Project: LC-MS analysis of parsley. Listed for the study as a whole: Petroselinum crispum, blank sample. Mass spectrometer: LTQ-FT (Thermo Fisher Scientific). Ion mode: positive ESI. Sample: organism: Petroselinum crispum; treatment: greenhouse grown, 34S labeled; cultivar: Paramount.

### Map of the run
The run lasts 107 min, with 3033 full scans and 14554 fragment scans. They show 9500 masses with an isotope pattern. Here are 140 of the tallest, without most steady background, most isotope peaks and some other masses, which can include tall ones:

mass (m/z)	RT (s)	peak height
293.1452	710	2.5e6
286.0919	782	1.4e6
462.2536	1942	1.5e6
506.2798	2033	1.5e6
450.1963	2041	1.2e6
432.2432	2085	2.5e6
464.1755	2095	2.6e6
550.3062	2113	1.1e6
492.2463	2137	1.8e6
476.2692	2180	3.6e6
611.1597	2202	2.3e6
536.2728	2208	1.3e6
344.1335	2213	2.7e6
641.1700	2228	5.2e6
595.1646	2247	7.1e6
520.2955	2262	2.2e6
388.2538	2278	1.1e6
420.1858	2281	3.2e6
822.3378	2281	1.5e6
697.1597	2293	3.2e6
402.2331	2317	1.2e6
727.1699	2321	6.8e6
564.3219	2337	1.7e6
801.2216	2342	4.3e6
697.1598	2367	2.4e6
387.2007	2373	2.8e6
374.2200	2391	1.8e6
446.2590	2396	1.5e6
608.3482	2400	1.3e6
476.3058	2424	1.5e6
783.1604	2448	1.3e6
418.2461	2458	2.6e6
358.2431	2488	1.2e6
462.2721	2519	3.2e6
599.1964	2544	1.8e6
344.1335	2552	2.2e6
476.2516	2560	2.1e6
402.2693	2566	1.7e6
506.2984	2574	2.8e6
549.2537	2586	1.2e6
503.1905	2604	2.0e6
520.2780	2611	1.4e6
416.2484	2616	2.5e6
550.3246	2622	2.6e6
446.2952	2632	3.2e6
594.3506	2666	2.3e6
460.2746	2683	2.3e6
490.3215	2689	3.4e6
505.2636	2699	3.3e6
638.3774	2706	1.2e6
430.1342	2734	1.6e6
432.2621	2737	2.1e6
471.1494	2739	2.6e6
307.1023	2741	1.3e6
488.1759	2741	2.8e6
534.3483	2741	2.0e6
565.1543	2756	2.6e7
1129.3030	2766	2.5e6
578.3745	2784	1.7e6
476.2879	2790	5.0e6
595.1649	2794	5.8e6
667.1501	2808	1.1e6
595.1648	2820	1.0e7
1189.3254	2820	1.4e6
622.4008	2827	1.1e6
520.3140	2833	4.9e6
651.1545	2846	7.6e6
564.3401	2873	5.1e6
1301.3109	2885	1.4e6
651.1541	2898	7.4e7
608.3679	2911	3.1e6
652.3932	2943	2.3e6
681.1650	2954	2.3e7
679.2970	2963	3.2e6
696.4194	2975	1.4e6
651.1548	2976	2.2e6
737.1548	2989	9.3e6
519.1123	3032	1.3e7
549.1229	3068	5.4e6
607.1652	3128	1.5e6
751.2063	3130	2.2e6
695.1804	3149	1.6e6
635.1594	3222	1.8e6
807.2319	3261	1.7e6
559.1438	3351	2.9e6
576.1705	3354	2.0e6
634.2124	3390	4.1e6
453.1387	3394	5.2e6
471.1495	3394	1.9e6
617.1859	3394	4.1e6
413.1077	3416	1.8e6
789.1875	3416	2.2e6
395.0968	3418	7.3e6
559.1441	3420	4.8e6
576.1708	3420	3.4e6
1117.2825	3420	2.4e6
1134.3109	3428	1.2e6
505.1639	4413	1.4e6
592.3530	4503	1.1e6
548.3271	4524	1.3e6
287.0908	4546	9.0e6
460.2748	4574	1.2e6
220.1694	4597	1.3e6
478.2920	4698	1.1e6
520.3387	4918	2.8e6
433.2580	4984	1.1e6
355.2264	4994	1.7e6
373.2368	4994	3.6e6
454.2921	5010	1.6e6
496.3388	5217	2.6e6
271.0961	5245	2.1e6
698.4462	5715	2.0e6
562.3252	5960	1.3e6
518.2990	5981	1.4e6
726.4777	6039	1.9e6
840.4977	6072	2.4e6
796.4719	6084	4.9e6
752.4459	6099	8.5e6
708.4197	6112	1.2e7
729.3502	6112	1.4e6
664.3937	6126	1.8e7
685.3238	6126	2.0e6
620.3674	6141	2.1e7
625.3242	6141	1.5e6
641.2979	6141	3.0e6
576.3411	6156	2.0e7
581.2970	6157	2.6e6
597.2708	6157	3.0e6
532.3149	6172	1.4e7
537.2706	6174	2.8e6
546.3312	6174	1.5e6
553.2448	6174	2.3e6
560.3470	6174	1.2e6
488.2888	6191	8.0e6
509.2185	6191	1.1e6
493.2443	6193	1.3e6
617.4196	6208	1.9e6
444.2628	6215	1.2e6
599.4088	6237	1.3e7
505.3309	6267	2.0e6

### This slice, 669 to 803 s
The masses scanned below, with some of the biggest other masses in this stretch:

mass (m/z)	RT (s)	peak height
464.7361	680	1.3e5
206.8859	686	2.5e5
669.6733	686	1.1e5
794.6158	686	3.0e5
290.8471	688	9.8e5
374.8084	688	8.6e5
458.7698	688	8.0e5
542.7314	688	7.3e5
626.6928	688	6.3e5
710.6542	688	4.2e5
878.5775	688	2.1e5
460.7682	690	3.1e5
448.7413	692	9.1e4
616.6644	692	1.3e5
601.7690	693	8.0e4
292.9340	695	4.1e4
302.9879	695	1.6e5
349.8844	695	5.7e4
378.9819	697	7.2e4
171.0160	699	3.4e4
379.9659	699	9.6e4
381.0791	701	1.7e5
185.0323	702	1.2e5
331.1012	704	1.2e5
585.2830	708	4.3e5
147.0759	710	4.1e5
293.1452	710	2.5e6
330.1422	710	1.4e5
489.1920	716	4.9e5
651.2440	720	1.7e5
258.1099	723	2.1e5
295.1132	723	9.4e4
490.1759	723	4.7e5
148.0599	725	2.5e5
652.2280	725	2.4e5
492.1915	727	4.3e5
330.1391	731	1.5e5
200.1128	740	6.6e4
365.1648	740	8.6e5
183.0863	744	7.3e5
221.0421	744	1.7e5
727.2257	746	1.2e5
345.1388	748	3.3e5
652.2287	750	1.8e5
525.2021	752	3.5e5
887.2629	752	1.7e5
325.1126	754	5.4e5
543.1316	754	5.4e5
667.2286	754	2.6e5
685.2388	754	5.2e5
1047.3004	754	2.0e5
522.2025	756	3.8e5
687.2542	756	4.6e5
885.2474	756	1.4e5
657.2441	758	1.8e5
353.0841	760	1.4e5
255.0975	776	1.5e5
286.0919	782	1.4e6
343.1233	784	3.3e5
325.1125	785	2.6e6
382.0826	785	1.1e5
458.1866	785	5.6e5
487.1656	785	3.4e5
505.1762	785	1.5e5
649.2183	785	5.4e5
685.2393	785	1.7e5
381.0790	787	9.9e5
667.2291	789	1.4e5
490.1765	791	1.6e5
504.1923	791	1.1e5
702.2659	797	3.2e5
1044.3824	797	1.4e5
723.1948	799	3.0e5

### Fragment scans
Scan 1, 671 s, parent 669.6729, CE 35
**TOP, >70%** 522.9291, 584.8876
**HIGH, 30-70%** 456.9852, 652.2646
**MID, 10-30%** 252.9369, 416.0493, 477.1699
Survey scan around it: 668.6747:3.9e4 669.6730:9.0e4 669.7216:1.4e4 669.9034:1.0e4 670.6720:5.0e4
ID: Likely inorganic or metal-containing ion.

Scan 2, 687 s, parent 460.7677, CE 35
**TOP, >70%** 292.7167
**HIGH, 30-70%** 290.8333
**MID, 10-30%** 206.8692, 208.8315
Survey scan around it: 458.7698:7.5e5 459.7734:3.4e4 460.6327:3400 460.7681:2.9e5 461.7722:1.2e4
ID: Likely inorganic or metal-containing ion.

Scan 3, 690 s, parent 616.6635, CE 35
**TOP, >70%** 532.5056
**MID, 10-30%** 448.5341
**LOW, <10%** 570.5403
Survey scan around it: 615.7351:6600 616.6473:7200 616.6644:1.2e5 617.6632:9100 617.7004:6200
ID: Likely inorganic or metal-containing ion.

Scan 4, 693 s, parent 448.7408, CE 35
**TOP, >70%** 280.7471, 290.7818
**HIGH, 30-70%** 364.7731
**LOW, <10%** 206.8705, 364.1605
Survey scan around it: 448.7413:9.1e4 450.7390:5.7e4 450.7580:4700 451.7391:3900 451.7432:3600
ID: Likely inorganic or metal-containing ion.

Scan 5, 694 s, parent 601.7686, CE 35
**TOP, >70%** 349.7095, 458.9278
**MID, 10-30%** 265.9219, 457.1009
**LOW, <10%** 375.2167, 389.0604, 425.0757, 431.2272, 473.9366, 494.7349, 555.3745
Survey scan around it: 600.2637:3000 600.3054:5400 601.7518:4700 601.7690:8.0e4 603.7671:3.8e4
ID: Likely inorganic or metal-containing ion.

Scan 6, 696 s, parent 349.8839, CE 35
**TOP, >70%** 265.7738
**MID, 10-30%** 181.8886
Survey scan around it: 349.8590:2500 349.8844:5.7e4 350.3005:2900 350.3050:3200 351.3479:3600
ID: Likely inorganic or metal-containing ion.

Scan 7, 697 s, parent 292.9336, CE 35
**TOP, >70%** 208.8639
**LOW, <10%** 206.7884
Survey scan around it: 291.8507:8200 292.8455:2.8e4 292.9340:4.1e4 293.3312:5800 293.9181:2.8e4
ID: Likely inorganic or metal-containing ion.

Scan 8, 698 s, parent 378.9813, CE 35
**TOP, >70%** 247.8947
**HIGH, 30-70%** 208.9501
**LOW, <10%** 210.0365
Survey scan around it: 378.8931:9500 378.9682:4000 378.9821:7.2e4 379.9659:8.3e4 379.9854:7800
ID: Likely inorganic or metal-containing ion.

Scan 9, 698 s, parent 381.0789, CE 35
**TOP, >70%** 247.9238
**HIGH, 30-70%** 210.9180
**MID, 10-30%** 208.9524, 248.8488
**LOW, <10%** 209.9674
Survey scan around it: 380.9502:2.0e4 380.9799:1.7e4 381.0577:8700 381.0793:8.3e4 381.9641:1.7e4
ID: Likely inorganic or metal-containing ion.

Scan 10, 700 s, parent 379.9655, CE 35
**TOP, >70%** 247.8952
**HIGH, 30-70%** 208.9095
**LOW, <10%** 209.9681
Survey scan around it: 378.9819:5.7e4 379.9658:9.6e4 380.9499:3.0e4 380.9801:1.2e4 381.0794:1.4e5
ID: Likely inorganic or metal-containing ion.

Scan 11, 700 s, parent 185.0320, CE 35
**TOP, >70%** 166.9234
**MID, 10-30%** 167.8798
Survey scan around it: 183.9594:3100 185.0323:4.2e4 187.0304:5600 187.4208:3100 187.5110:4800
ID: Likely inorganic or metal-containing ion. This scan alone may not settle the call.

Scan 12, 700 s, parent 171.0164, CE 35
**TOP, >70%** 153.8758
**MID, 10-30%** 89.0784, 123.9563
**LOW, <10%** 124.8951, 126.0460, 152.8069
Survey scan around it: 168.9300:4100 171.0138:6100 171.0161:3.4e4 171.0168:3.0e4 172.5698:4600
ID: Likely inorganic or metal-containing ion. The spectrum may be mixed.

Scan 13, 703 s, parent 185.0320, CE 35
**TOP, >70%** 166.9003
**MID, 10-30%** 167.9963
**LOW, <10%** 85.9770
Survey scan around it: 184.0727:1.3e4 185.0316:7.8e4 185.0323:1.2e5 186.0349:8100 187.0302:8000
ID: Likely inorganic or metal-containing ion.

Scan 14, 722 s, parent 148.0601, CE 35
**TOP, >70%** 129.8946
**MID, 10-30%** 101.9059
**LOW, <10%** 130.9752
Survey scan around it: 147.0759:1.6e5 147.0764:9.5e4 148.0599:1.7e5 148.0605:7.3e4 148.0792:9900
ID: Best ion formula, uncertain: C5H10NO4+. Some main peaks are unassigned, so the spectrum may be mixed.

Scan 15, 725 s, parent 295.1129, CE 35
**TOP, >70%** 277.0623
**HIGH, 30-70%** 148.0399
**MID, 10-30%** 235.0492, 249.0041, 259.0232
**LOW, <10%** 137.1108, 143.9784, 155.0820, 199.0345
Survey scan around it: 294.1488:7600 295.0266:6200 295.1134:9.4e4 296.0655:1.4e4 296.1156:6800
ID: Best ion formula, uncertain: C10H19N2O8+. This ion alone may not settle the call. Some main peaks are unassigned, so the spectrum may be mixed.

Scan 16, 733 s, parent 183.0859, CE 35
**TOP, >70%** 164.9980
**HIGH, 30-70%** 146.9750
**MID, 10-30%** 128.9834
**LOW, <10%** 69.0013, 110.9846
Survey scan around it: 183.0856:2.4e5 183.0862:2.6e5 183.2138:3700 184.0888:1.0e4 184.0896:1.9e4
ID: Composition C6H15O6+; not identified further. This scan alone may not settle the call. Some main peaks are unassigned, so the spectrum may be mixed. The spectrum may be mixed.

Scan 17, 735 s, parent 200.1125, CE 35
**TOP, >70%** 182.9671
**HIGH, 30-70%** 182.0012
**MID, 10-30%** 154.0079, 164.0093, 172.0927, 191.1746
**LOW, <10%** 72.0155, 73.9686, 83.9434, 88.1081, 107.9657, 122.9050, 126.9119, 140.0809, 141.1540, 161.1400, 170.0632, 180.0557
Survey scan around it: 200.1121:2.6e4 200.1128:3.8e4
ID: Composition C6H18NO6+; not identified further. This ion alone may not settle the call. Some main peaks are unassigned, so the spectrum may be mixed.

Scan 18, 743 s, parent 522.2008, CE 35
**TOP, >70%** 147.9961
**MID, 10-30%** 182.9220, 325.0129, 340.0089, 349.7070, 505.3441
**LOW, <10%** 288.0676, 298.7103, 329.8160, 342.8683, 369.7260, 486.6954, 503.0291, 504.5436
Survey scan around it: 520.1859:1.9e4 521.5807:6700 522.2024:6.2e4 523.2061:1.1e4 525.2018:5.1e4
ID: Candidate ion formulas, none certain: C32H29FN3OS+ 0.24.

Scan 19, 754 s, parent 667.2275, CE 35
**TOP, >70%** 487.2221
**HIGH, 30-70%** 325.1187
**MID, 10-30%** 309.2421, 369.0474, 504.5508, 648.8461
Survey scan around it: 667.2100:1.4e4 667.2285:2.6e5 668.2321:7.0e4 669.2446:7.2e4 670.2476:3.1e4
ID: Candidate ion formulas, none certain: C37H35N2O10+ 0.12.

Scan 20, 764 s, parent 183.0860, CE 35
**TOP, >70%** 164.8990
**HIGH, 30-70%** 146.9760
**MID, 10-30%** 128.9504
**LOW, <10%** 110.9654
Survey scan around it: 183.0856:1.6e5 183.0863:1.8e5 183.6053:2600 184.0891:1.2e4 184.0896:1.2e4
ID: Best ion formula, uncertain: C6H15O6+. Some main peaks are unassigned, so the spectrum may be mixed. The spectrum may be mixed.

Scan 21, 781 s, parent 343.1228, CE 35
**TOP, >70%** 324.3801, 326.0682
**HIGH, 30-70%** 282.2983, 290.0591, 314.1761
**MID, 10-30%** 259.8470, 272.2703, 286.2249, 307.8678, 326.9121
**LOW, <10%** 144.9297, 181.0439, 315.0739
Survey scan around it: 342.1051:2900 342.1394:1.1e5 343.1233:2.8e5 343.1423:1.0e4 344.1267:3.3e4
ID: Best ion formula, uncertain: C12H23O11+. This scan alone may not settle the call. Some main peaks are unassigned, so the spectrum may be mixed.

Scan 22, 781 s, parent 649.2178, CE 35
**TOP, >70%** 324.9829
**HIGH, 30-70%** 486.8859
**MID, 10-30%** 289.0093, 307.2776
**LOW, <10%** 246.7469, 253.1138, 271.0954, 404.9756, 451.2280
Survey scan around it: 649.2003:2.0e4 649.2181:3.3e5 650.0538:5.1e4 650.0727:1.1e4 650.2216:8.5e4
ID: Best ion formula, uncertain: C24H41O20+. This scan alone may not settle the call.
Peaks: 271.0954 = C16H15O4+

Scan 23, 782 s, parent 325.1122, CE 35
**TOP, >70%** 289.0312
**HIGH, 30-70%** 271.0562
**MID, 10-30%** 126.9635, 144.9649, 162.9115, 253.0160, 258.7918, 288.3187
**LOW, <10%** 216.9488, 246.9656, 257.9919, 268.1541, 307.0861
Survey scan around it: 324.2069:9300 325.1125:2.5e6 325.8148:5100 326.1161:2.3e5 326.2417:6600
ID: Best ion formula, uncertain: C12H21O10+. This ion alone may not settle the call. Some main peaks are unassigned, so the spectrum may be mixed.

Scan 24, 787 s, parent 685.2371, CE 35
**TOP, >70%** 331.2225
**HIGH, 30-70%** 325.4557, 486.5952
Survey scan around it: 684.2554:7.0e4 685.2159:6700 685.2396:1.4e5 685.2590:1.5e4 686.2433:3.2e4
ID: Best ion formula, uncertain: C24H45O22+. This ion alone may not settle the call. Some main peaks are unassigned, so the spectrum may be mixed.

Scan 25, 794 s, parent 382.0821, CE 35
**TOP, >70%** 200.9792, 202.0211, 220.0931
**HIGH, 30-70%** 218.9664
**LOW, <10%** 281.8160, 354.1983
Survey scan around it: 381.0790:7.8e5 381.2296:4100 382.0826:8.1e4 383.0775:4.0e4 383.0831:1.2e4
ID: Best ion formula, uncertain: C15H18NaO10+. The selected precursor is its M+1 isotope peak.

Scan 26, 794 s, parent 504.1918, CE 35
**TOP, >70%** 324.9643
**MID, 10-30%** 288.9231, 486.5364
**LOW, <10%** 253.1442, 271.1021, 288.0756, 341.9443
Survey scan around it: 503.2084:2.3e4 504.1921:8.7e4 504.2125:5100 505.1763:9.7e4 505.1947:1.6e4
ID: Composition C18H34NO15+; not identified further. This ion alone may not settle the call. Some main peaks are unassigned, so the spectrum may be mixed.

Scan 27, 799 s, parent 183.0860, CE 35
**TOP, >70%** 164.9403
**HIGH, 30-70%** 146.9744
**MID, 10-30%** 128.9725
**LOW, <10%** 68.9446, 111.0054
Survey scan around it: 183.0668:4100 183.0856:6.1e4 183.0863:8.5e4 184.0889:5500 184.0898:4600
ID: Best ion formula, uncertain: C6H15O6+. Some main peaks are unassigned, so the spectrum may be mixed.

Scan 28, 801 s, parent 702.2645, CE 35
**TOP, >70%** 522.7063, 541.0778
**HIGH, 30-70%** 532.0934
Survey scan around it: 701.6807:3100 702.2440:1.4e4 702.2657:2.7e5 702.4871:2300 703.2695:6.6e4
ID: Best ion formula, uncertain: C24H48NO22+. This ion alone may not settle the call. Some main peaks are unassigned, so the spectrum may be mixed.

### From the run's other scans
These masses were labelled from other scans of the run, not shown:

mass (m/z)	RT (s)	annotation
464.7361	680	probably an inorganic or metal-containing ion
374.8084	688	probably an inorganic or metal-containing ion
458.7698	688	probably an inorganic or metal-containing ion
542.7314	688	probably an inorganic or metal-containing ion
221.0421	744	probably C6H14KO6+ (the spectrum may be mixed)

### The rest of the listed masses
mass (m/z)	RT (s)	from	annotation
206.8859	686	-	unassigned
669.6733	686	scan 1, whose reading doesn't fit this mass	unassigned
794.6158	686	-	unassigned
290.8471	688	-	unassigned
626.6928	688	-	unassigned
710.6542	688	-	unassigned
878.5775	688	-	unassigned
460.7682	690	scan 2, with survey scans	probably an isotope peak of 458.7698
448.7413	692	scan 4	probably an inorganic or metal-containing ion
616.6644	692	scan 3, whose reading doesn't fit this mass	unassigned
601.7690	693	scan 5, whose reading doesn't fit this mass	unassigned
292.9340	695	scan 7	probably an inorganic or metal-containing ion
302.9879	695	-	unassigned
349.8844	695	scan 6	probably an inorganic or metal-containing ion
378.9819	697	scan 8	probably an inorganic or metal-containing ion
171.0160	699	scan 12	probably an inorganic or metal-containing ion
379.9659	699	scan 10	probably an inorganic or metal-containing ion
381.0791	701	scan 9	probably an inorganic or metal-containing ion
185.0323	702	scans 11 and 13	probably an inorganic or metal-containing ion
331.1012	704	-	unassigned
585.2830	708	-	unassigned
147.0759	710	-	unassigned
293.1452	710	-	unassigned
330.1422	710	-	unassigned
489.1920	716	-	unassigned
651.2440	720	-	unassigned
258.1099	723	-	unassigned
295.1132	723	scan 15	tentatively C10H19N2O8+ (the spectrum may be mixed)
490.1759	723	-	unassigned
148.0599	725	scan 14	tentatively C5H10NO4+ (the spectrum may be mixed)
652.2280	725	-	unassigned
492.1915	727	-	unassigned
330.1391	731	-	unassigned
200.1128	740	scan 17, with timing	probably [M+NH4]+ of the molecule that gives 221.0421 (C6H14O6)
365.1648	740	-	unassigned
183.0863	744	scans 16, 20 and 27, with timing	probably [M+H]+ of the molecule that gives 221.0421 (C6H14O6)
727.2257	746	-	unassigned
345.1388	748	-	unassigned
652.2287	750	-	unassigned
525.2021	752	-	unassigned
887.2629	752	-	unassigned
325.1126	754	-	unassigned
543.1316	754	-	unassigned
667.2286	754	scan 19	unassigned
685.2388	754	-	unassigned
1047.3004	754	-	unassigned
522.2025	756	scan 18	unassigned
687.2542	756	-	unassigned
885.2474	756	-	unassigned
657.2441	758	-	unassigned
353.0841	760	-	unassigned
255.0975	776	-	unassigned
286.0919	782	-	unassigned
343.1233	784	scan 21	tentatively C12H23O11+ (the spectrum may be mixed)
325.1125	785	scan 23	tentatively C12H21O10+ (the spectrum may be mixed)
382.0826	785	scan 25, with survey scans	probably an isotope peak of 381.0790
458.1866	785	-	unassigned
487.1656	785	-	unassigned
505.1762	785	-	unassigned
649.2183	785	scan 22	tentatively C24H41O20+
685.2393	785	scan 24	tentatively C24H45O22+ (the spectrum may be mixed)
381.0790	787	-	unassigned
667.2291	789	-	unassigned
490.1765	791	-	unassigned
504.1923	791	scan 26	probably C18H34NO15+ (the spectrum may be mixed)
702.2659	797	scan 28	tentatively C24H48NO22+ (the spectrum may be mixed)
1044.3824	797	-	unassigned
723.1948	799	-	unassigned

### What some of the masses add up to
- At 744 s, 3 masses probably come from one molecule, C6H14O6: 221.0421 [M+K]+, 183.0863 [M+H]+ and 200.1128 [M+NH4]+.